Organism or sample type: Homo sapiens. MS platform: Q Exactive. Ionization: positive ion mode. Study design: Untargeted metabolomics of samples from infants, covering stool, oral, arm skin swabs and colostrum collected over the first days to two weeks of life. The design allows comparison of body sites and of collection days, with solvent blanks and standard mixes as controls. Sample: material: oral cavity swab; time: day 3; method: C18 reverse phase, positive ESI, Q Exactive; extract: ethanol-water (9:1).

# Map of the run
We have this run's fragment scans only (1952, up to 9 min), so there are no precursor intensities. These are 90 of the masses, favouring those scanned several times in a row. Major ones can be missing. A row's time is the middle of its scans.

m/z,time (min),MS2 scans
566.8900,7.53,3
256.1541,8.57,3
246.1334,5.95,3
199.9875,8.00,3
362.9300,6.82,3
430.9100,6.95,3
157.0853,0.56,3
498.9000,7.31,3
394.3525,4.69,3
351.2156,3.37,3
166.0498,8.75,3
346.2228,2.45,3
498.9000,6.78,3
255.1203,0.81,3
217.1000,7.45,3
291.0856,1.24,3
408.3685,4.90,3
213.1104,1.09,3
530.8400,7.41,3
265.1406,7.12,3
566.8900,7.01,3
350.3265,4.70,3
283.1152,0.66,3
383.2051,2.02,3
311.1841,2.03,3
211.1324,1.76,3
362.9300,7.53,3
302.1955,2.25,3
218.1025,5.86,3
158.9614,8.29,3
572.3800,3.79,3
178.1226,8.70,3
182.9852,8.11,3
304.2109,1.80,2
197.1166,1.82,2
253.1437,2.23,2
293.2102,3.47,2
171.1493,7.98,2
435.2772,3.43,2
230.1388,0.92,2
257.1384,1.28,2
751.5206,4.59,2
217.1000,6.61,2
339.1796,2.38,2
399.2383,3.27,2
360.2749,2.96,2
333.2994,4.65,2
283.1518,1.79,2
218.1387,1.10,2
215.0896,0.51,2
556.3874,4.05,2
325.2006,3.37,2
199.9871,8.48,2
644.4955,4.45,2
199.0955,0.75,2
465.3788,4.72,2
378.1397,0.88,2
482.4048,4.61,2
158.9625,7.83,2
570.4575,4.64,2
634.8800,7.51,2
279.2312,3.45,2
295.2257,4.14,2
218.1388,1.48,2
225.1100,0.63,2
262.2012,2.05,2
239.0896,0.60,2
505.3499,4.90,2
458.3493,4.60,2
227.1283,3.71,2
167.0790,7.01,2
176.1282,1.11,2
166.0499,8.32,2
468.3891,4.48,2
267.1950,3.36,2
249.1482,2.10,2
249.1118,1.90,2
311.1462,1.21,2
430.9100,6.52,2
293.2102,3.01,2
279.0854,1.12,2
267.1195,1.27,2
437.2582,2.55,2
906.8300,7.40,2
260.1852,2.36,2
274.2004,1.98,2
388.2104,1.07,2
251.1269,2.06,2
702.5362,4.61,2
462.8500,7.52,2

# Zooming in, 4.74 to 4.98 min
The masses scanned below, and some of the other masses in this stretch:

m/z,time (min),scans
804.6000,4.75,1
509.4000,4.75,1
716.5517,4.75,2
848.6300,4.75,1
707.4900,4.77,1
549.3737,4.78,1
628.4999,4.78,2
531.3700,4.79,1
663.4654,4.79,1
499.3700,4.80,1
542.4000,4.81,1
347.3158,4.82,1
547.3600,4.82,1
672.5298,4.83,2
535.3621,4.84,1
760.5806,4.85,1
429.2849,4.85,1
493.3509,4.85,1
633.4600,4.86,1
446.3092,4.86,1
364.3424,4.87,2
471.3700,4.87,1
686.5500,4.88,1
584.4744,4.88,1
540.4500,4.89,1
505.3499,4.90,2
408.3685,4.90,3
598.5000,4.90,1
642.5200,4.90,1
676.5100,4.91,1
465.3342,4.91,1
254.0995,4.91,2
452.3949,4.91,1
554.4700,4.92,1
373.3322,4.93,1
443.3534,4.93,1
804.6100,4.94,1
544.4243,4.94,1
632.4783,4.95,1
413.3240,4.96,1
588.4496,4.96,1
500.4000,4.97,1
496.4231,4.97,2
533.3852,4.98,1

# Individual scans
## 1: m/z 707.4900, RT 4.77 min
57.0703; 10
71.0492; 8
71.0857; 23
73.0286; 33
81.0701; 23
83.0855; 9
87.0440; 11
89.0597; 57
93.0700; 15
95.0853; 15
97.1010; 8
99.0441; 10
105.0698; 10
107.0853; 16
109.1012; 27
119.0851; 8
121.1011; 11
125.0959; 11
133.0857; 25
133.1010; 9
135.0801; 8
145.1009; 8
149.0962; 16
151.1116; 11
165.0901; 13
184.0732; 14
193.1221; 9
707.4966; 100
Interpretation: [M+Na]+ of C35H72O12; a weak lead is CCCCCCCCCCCCCOCCOCCOCCOCCOCCOCCOCCOCCOCCOCCOCCO or something close to it. This ion alone may not settle the call. (p = 0.52).
Annotated peaks: 57.0703 = C4H9+; 71.0492 = C4H7O+; 71.0857 = C5H11+; 73.0286 = C3H5O2+; 81.0701 = C6H9+; 83.0855 = C6H11+; 87.0440 = C4H7O2+; 89.0597 = C4H9O2+; 93.0700 = C7H9+; 95.0853 = C7H11+; 97.1010 = C7H13+; 99.0441 = C5H7O2+; 105.0698 = C8H9+; 107.0853 = C8H11+; 109.1012 = C8H13+; 119.0851 = C9H11+; 145.1009 = C11H13+; 151.1116 = C10H15O+; 165.0901 = C10H13O2+; 193.1221 = C12H17O2+; 707.4966 = C35H72NaO12+ (precursor)

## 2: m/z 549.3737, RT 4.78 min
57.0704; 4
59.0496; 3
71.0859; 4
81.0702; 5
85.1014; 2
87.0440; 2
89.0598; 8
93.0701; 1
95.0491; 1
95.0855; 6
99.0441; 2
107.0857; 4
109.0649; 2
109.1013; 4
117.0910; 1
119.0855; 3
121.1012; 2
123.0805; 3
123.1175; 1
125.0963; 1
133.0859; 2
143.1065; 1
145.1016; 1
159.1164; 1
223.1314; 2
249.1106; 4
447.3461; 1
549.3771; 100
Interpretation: By mass alone: 145.1016 C11H13+, 123.1175 C9H15+, 119.0855 C9H11+, 109.1013 C8H13+, 107.0857 C8H11+, 95.0855 C7H11+, 93.0701 C7H9+, 89.0598 C4H9O2+, 87.0440 C4H7O2+, 85.1014 C6H13+, 81.0702 C6H9+, 71.0859 C5H11+, 59.0496 C3H7O+, 57.0704 C4H9+. Commonly read as 89.0598 (polyethylene glycol unit), though other structures fit. Formula candidates: C27H53N2O9+ 0.13. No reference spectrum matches.

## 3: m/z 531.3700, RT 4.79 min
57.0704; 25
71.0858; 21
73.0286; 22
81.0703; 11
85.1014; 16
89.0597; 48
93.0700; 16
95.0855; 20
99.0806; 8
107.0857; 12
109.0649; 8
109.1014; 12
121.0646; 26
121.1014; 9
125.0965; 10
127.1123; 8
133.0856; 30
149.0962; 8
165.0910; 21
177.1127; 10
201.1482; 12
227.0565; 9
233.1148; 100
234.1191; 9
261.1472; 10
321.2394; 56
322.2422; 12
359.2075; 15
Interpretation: By mass alone: 109.1014 C8H13+, 107.0857 C8H11+, 95.0855 C7H11+, 93.0700 C7H9+, 89.0597 C4H9O2+, 85.1014 C6H13+, 81.0703 C6H9+, 73.0286 C3H5O2+, 71.0858 C5H11+, 57.0704 C4H9+. Commonly read as 89.0597 (polyethylene glycol unit), though other structures fit. No confident formula. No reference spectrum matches.

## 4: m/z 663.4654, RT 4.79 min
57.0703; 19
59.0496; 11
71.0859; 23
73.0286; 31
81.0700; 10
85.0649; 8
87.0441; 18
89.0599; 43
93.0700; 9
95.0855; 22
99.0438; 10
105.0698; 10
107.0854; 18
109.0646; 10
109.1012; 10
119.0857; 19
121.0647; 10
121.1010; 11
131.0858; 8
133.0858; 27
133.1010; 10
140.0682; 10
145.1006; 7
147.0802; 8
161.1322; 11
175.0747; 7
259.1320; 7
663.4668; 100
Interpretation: By mass alone: 131.0858 C10H11+, 119.0857 C9H11+, 109.1012 C8H13+, 107.0854 C8H11+, 105.0698 C8H9+, 95.0855 C7H11+, 93.0700 C7H9+, 89.0599 C4H9O2+, 87.0441 C4H7O2+, 81.0700 C6H9+, 73.0286 C3H5O2+, 71.0859 C5H11+, 59.0496 C3H7O+, 57.0703 C4H9+. Commonly read as 89.0599 (polyethylene glycol unit), though other structures fit. Formula candidates: C35H67O11+ 0.13. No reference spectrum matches.

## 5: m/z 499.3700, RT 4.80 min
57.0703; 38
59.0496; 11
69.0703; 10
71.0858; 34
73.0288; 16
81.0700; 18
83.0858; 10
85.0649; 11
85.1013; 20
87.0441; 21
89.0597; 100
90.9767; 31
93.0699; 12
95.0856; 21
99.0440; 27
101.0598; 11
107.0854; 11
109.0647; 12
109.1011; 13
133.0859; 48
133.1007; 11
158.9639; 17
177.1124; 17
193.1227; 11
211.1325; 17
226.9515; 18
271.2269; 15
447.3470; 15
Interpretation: By mass alone: 109.1011 C8H13+, 107.0854 C8H11+, 95.0856 C7H11+, 93.0699 C7H9+, 89.0597 C4H9O2+, 87.0441 C4H7O2+, 85.1013 C6H13+, 83.0858 C6H11+, 81.0700 C6H9+, 73.0288 C3H5O2+, 71.0858 C5H11+, 69.0703 C5H9+, 59.0496 C3H7O+, 57.0703 C4H9+. Commonly read as 89.0597 (polyethylene glycol unit), though other structures fit. No confident formula. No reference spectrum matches.

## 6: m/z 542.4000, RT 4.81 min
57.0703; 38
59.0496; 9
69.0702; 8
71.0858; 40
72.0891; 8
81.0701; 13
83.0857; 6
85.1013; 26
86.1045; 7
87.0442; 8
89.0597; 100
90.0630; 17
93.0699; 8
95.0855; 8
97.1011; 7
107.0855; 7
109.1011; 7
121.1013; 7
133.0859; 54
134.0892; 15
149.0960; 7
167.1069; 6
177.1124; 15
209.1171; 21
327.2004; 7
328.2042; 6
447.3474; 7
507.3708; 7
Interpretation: Tentative composition C30H56NO7+. This spectrum alone may not be enough to confirm it. (p = 0.63).
Annotated peaks: 57.0703 = C4H9+; 59.0496 = C3H7O+; 69.0702 = C5H9+; 71.0858 = C5H11+; 81.0701 = C6H9+; 83.0857 = C6H11+; 85.1013 = C6H13+; 87.0442 = C4H7O2+; 93.0699 = C7H9+; 95.0855 = C7H11+; 97.1011 = C7H13+; 107.0855 = C8H11+; 109.1011 = C8H13+; 167.1069 = C10H15O2+; 209.1171 = C12H17O3+; 447.3474 = C28H47O4+; 507.3708 = C30H51O6+ (H2O + NH3 lost)

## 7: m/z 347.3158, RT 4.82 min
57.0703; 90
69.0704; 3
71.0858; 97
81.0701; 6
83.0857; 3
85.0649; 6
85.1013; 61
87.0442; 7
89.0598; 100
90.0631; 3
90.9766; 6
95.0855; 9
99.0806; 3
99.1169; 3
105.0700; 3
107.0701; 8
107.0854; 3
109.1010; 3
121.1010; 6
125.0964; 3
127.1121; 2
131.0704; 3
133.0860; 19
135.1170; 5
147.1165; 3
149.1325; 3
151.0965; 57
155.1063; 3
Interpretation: [M+H]+ of C20H42O4; a weak lead is 2-[2-(2-tetradecoxyethoxy)ethoxy]ethanol, CCCCCCCCCCCCCCOCCOCCOCCO or something close to it. (p = 0.69).
Annotated peaks: 57.0703 = C4H9+; 71.0858 = C5H11+; 81.0701 = C6H9+; 85.0649 = C5H9O+; 85.1013 = C6H13+; 87.0442 = C4H7O2+; 95.0855 = C7H11+; 107.0701 = C4H11O3+; 135.1170 = C10H15+; 151.0965 = C6H15O4+

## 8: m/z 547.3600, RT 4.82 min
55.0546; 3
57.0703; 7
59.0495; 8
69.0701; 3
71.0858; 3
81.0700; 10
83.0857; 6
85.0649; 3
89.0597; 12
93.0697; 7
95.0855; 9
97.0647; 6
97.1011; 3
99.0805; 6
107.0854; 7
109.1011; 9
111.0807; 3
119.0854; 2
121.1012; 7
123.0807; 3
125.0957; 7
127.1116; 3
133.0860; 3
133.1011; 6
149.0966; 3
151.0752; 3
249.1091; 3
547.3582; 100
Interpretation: Ion C27H56KO8+, likely [M+K]+ of C27H56O8; structure open. This ion alone may not settle the call. (p = 0.84).
Annotated peaks: 55.0546 = C4H7+; 57.0703 = C4H9+; 59.0495 = C3H7O+; 69.0701 = C5H9+; 71.0858 = C5H11+; 81.0700 = C6H9+; 83.0857 = C6H11+; 85.0649 = C5H9O+; 93.0697 = C7H9+; 95.0855 = C7H11+; 97.0647 = C6H9O+; 97.1011 = C7H13+; 99.0805 = C6H11O+; 107.0854 = C8H11+; 109.1011 = C8H13+; 111.0807 = C7H11O+; 119.0854 = C9H11+; 127.1116 = C8H15O+; 151.0752 = C9H11O2+; 547.3582 = C27H56KO8+ (precursor)

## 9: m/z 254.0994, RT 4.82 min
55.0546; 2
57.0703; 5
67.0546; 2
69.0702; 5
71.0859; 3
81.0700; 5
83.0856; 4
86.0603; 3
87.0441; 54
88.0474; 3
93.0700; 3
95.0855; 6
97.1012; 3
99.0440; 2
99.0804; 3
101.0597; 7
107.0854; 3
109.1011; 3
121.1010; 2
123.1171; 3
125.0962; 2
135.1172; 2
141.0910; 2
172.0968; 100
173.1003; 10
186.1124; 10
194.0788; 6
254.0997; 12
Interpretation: [M+Na]+ of C10H17NO5; best candidate, uncertain: 2-[acetyl(2-acetyloxyethyl)amino]ethyl acetate, CC(=O)OCCN(CCOC(C)=O)C(C)=O. (p = 0.62).
Ranked candidates for C10H17NO5 [M+Na]+: 2-[acetyl(2-acetyloxyethyl)amino]ethyl acetate, CC(=O)OCCN(CCOC(C)=O)C(C)=O (62%); none of these (38%)
Annotated peaks: 57.0703 = C4H9+; 69.0702 = C5H9+; 81.0700 = C6H9+; 83.0856 = C6H11+; 87.0441 = C4H7O2+; 95.0855 = C7H11+; 101.0597 = C5H9O2+; 172.0968 = C8H14NO3+ (C2H3NaO2 lost); 186.1124 = C9H16NO3+ (CHNaO2 lost); 194.0788 = C8H13NNaO3+ (C2H4O2 lost); 254.0997 = C10H17NNaO5+ (precursor)

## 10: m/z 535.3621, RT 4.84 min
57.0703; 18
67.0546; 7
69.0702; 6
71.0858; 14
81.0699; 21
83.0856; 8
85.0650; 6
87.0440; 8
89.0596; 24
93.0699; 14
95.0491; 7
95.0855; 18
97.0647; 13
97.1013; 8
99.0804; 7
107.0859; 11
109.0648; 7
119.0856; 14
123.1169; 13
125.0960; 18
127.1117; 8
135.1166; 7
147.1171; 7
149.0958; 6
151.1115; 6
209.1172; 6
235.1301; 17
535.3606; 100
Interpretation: Formula candidates: C31H51O7+ 0.53. If right, neutral C31H50O7, [M+H]+. Under C31H51O7+: assigned product ions: 209.1172 C12H17O3+, 151.1115 C10H15O+, 147.1171 C11H15+, 135.1166 C10H15+, 127.1117 C8H15O+, 123.1169 C9H15+, 119.0856 C9H11+, 109.0648 C7H9O+, 107.0859 C8H11+, 99.0804 C6H11O+, 97.1013 C7H13+, 97.0647 C6H9O+, 95.0855 C7H11+, 95.0491 C6H7O+, 93.0699 C7H9+, 87.0440 C4H7O2+, 85.0650 C5H9O+, 83.0856 C6H11+, 81.0699 C6H9+, 71.0858 C5H11+, 69.0702 C5H9+, 67.0546 C5H7+, 57.0703 C4H9+. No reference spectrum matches.

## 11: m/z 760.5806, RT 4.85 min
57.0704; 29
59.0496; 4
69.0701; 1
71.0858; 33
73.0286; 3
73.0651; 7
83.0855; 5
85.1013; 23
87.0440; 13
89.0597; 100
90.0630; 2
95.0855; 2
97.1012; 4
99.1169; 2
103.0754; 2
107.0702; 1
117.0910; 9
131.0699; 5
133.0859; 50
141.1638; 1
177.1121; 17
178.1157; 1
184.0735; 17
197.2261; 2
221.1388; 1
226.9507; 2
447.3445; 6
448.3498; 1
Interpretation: [M+NH4]+ of C38H78O13; a weak lead is CCCCCCCCCCCCCCOCCOCCOCCOCCOCCOCCOCCOCCOCCOCCOCCOCCO or something close to it. (p = 0.52). Likely class: Organooxygen compounds.
Annotated peaks: 57.0704 = C4H9+; 71.0858 = C5H11+; 73.0651 = C4H9O+; 83.0855 = C6H11+; 85.1013 = C6H13+; 87.0440 = C4H7O2+; 89.0597 = C4H9O2+; 117.0910 = C6H13O2+; 131.0699 = C6H11O3+; 177.1121 = C8H17O4+

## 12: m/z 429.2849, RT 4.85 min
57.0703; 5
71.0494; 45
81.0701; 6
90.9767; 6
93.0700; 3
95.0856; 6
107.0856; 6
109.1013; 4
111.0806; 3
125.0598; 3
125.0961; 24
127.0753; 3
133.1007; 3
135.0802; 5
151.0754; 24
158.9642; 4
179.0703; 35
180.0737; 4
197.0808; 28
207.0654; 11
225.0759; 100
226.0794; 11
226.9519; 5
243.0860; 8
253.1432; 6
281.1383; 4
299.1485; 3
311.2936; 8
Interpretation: Ion C23H41O7+, likely [M+H]+ of C23H40O7; structure open. (p = 0.88).
Annotated peaks: 57.0703 = C4H9+; 71.0494 = C4H7O+; 81.0701 = C6H9+; 95.0856 = C7H11+; 107.0856 = C8H11+; 109.1013 = C8H13+; 151.0754 = C9H11O2+; 179.0703 = C10H11O3+; 197.0808 = C10H13O4+; 207.0654 = C11H11O4+; 225.0759 = C11H13O5+; 243.0860 = C11H15O6+; 253.1432 = C14H21O4+; 311.2936 = C20H39O2+

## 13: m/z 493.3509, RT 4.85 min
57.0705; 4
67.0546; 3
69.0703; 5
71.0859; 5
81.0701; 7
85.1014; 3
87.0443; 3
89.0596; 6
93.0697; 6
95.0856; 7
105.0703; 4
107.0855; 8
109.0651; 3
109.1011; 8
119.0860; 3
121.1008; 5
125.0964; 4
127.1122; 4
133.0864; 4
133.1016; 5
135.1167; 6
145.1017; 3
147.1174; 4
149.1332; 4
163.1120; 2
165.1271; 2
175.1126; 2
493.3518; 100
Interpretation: By mass alone: 149.1332 C11H17+, 147.1174 C11H15+, 145.1017 C11H13+, 135.1167 C10H15+, 119.0860 C9H11+, 109.1011 C8H13+, 107.0855 C8H11+, 105.0703 C8H9+, 95.0856 C7H11+, 93.0697 C7H9+, 89.0596 C4H9O2+, 87.0443 C4H7O2+, 85.1014 C6H13+, 81.0701 C6H9+, 71.0859 C5H11+, 69.0703 C5H9+, 67.0546 C5H7+, 57.0705 C4H9+. Commonly read as 89.0596 (polyethylene glycol unit), though other structures fit. Formula candidates: C29H49O6+ 0.48. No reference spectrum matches.

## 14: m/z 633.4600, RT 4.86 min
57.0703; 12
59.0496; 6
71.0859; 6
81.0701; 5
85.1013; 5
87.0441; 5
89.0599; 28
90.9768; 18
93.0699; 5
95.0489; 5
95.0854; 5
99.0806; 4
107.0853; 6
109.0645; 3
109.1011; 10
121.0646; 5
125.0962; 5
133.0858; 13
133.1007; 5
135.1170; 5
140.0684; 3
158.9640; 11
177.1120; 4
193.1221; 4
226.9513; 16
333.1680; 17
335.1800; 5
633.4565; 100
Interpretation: Ion C32H66NaO10+, likely [M+Na]+ of C32H66O10; structure open. This ion alone may not settle the call. (p = 0.90).
Annotated peaks: 57.0703 = C4H9+; 59.0496 = C3H7O+; 71.0859 = C5H11+; 81.0701 = C6H9+; 85.1013 = C6H13+; 87.0441 = C4H7O2+; 89.0599 = C4H9O2+; 93.0699 = C7H9+; 95.0489 = C6H7O+; 95.0854 = C7H11+; 99.0806 = C6H11O+; 107.0853 = C8H11+; 109.0645 = C7H9O+; 109.1011 = C8H13+; 121.0646 = C8H9O+; 135.1170 = C10H15+; 177.1120 = C8H17O4+; 193.1221 = C12H17O2+; 633.4565 = C32H66NaO10+ (precursor)

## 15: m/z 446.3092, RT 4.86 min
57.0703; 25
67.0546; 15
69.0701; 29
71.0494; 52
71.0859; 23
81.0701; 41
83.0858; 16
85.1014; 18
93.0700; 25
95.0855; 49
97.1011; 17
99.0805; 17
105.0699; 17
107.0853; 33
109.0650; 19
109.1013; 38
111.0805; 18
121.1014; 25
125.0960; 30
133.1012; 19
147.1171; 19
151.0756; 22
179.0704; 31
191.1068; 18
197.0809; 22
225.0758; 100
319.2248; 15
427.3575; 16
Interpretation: Elutes with scan 12, and together they fit one molecule, C23H40O7, as [M+H]+ there and [M+NH4]+ here. That would make the ion C23H44NO7+.
Annotated peaks: 57.0703 = C4H9+; 67.0546 = C5H7+; 69.0701 = C5H9+; 71.0494 = C4H7O+; 71.0859 = C5H11+; 81.0701 = C6H9+; 83.0858 = C6H11+; 85.1014 = C6H13+; 93.0700 = C7H9+; 95.0855 = C7H11+; 97.1011 = C7H13+; 99.0805 = C6H11O+; 105.0699 = C8H9+; 107.0853 = C8H11+; 109.0650 = C7H9O+; 109.1013 = C8H13+; 111.0805 = C7H11O+; 147.1171 = C11H15+; 151.0756 = C9H11O2+; 179.0704 = C10H11O3+; 191.1068 = C12H15O2+; 197.0809 = C10H13O4+; 225.0758 = C11H13O5+; 319.2248 = C20H31O3+

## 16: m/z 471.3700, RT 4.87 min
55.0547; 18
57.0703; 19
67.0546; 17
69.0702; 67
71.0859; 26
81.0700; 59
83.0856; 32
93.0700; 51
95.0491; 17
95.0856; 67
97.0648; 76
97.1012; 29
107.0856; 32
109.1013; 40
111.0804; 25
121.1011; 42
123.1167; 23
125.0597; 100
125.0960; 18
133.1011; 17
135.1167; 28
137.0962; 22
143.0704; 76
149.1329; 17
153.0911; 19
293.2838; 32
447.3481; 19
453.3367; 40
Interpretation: By mass alone: 149.1329 C11H17+, 135.1167 C10H15+, 123.1167 C9H15+, 109.1013 C8H13+, 107.0856 C8H11+, 97.1012 C7H13+, 95.0856 C7H11+, 93.0700 C7H9+, 83.0856 C6H11+, 81.0700 C6H9+, 71.0859 C5H11+, 69.0702 C5H9+, 67.0546 C5H7+, 57.0703 C4H9+, 55.0547 C4H7+. Formula candidates: C27H51O6+ 0.21. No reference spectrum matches.

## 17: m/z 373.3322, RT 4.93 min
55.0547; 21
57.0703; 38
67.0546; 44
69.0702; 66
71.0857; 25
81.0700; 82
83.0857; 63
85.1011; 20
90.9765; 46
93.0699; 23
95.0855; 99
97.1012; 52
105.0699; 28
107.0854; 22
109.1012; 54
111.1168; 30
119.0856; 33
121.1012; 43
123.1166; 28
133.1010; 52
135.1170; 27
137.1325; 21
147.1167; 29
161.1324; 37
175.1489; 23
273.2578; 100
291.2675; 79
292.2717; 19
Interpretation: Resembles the [M+H]+ spectrum of MG 24:1 (m/z 441.3938); the precursor differs by -C5H8. Formula C22H44O4, [M+H]+. The link is tentative.
Annotated peaks: 55.0547 = C4H7+; 57.0703 = C4H9+; 67.0546 = C5H7+; 69.0702 = C5H9+; 71.0857 = C5H11+; 81.0700 = C6H9+; 83.0857 = C6H11+; 85.1011 = C6H13+; 93.0699 = C7H9+; 95.0855 = C7H11+; 97.1012 = C7H13+; 105.0699 = C8H9+; 107.0854 = C8H11+; 109.1012 = C8H13+; 111.1168 = C8H15+; 119.0856 = C9H11+; 123.1166 = C9H15+; 135.1170 = C10H15+; 137.1325 = C10H17+; 147.1167 = C11H15+; 161.1324 = C12H17+; 175.1489 = C13H19+

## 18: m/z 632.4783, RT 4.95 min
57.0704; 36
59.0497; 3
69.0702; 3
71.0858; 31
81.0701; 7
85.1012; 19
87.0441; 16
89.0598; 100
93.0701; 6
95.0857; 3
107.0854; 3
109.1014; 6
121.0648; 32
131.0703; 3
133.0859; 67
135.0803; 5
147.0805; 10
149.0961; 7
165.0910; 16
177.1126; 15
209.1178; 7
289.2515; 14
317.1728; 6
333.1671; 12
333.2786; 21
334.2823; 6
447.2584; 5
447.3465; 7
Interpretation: Ion C34H66NO9+, likely [M+NH4]+ of C34H62O9; structure open. (p = 0.98).
Annotated peaks: 57.0704 = C4H9+; 71.0858 = C5H11+; 81.0701 = C6H9+; 85.1012 = C6H13+; 87.0441 = C4H7O2+; 93.0701 = C7H9+; 109.1014 = C8H13+; 121.0648 = C8H9O+; 147.0805 = C10H11O+; 165.0910 = C10H13O2+; 209.1178 = C12H17O3+; 289.2515 = C20H33O+; 317.1728 = C19H25O4+; 333.1671 = C19H25O5+; 333.2786 = C22H37O2+; 447.2584 = C22H39O9+

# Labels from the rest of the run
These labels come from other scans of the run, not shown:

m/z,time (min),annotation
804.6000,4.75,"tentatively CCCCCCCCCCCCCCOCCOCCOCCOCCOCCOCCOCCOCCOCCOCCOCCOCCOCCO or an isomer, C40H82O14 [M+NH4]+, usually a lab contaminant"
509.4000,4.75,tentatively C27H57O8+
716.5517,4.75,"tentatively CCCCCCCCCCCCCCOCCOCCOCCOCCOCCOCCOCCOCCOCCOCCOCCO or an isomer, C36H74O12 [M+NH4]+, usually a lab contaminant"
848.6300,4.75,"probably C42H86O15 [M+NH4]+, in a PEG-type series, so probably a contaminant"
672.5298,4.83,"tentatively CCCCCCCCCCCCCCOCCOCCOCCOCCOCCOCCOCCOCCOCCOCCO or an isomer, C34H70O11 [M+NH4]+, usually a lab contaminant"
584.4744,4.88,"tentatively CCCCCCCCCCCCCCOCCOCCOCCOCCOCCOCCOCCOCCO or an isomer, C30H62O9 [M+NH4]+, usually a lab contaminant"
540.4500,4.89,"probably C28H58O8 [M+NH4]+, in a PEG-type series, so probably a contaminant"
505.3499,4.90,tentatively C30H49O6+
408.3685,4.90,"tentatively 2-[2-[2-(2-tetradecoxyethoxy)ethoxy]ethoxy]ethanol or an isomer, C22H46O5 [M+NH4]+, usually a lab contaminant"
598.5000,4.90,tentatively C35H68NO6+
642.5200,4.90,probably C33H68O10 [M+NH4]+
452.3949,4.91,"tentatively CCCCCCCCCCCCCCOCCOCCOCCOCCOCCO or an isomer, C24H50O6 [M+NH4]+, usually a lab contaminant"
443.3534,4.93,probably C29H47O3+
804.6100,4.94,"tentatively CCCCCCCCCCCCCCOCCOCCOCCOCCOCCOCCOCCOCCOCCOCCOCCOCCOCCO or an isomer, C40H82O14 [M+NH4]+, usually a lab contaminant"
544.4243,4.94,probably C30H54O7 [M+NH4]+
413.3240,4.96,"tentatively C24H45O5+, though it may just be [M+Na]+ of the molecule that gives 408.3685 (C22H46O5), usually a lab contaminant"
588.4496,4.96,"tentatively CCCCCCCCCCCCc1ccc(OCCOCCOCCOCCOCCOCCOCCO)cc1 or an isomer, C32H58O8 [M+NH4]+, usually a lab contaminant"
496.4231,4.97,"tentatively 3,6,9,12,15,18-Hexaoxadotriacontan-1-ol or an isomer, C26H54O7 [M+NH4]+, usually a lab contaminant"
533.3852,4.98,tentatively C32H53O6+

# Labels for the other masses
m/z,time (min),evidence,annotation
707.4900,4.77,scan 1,"tentatively CCCCCCCCCCCCCOCCOCCOCCOCCOCCOCCOCCOCCOCCOCCOCCO or an isomer, C35H72O12 [M+Na]+, usually a lab contaminant"
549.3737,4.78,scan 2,unknown
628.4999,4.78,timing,probably [M+NH4]+ of the molecule that gives 633.4600 (C32H66O10)
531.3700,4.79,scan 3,unknown
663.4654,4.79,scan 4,unknown
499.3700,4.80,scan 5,unknown
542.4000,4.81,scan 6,tentatively C30H56NO7+
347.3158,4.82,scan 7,"tentatively 2-[2-(2-tetradecoxyethoxy)ethoxy]ethanol or an isomer, C20H42O4 [M+H]+, usually a lab contaminant"
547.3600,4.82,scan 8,probably C27H56O8 [M+K]+
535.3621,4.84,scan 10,unknown
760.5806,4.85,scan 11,"tentatively CCCCCCCCCCCCCCOCCOCCOCCOCCOCCOCCOCCOCCOCCOCCOCCOCCO or an isomer, C38H78O13 [M+NH4]+, usually a lab contaminant"
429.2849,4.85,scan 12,probably C23H40O7 [M+H]+
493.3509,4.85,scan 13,unknown
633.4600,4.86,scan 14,probably C32H66O10 [M+Na]+
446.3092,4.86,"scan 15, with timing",probably [M+NH4]+ of the molecule that gives 429.2849 (C23H40O7)
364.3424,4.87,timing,"probably [M+NH4]+ of the molecule that gives 347.3158 (tentatively 2-[2-(2-tetradecoxyethoxy)ethoxy]ethanol or an isomer), usually a lab contaminant"
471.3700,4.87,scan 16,unknown
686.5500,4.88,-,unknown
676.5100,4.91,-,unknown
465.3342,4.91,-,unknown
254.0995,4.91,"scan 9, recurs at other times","tentatively 2-[acetyl(2-acetyloxyethyl)amino]ethyl acetate, C10H17NO5 [M+Na]+, usually a lab contaminant (perhaps background, or a peak's tail)"
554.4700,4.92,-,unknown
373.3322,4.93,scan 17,probably C22H44O4 [M+H]+
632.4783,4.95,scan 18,probably C34H62O9 [M+NH4]+
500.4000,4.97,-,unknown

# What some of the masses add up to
- At 4.82 min, 2 masses probably come from one molecule, tentatively 2-[2-(2-tetradecoxyethoxy)ethoxy]ethanol or an isomer (C20H42O4), usually a lab contaminant: 347.3158 [M+H]+ and 364.3424 [M+NH4]+.
- At 4.85 min, 2 masses probably come from one molecule, C23H40O7: 429.2849 [M+H]+ and 446.3092 [M+NH4]+.
- At 4.86 min, 2 masses probably come from one molecule, C32H66O10: 633.4600 [M+Na]+ and 628.4999 [M+NH4]+.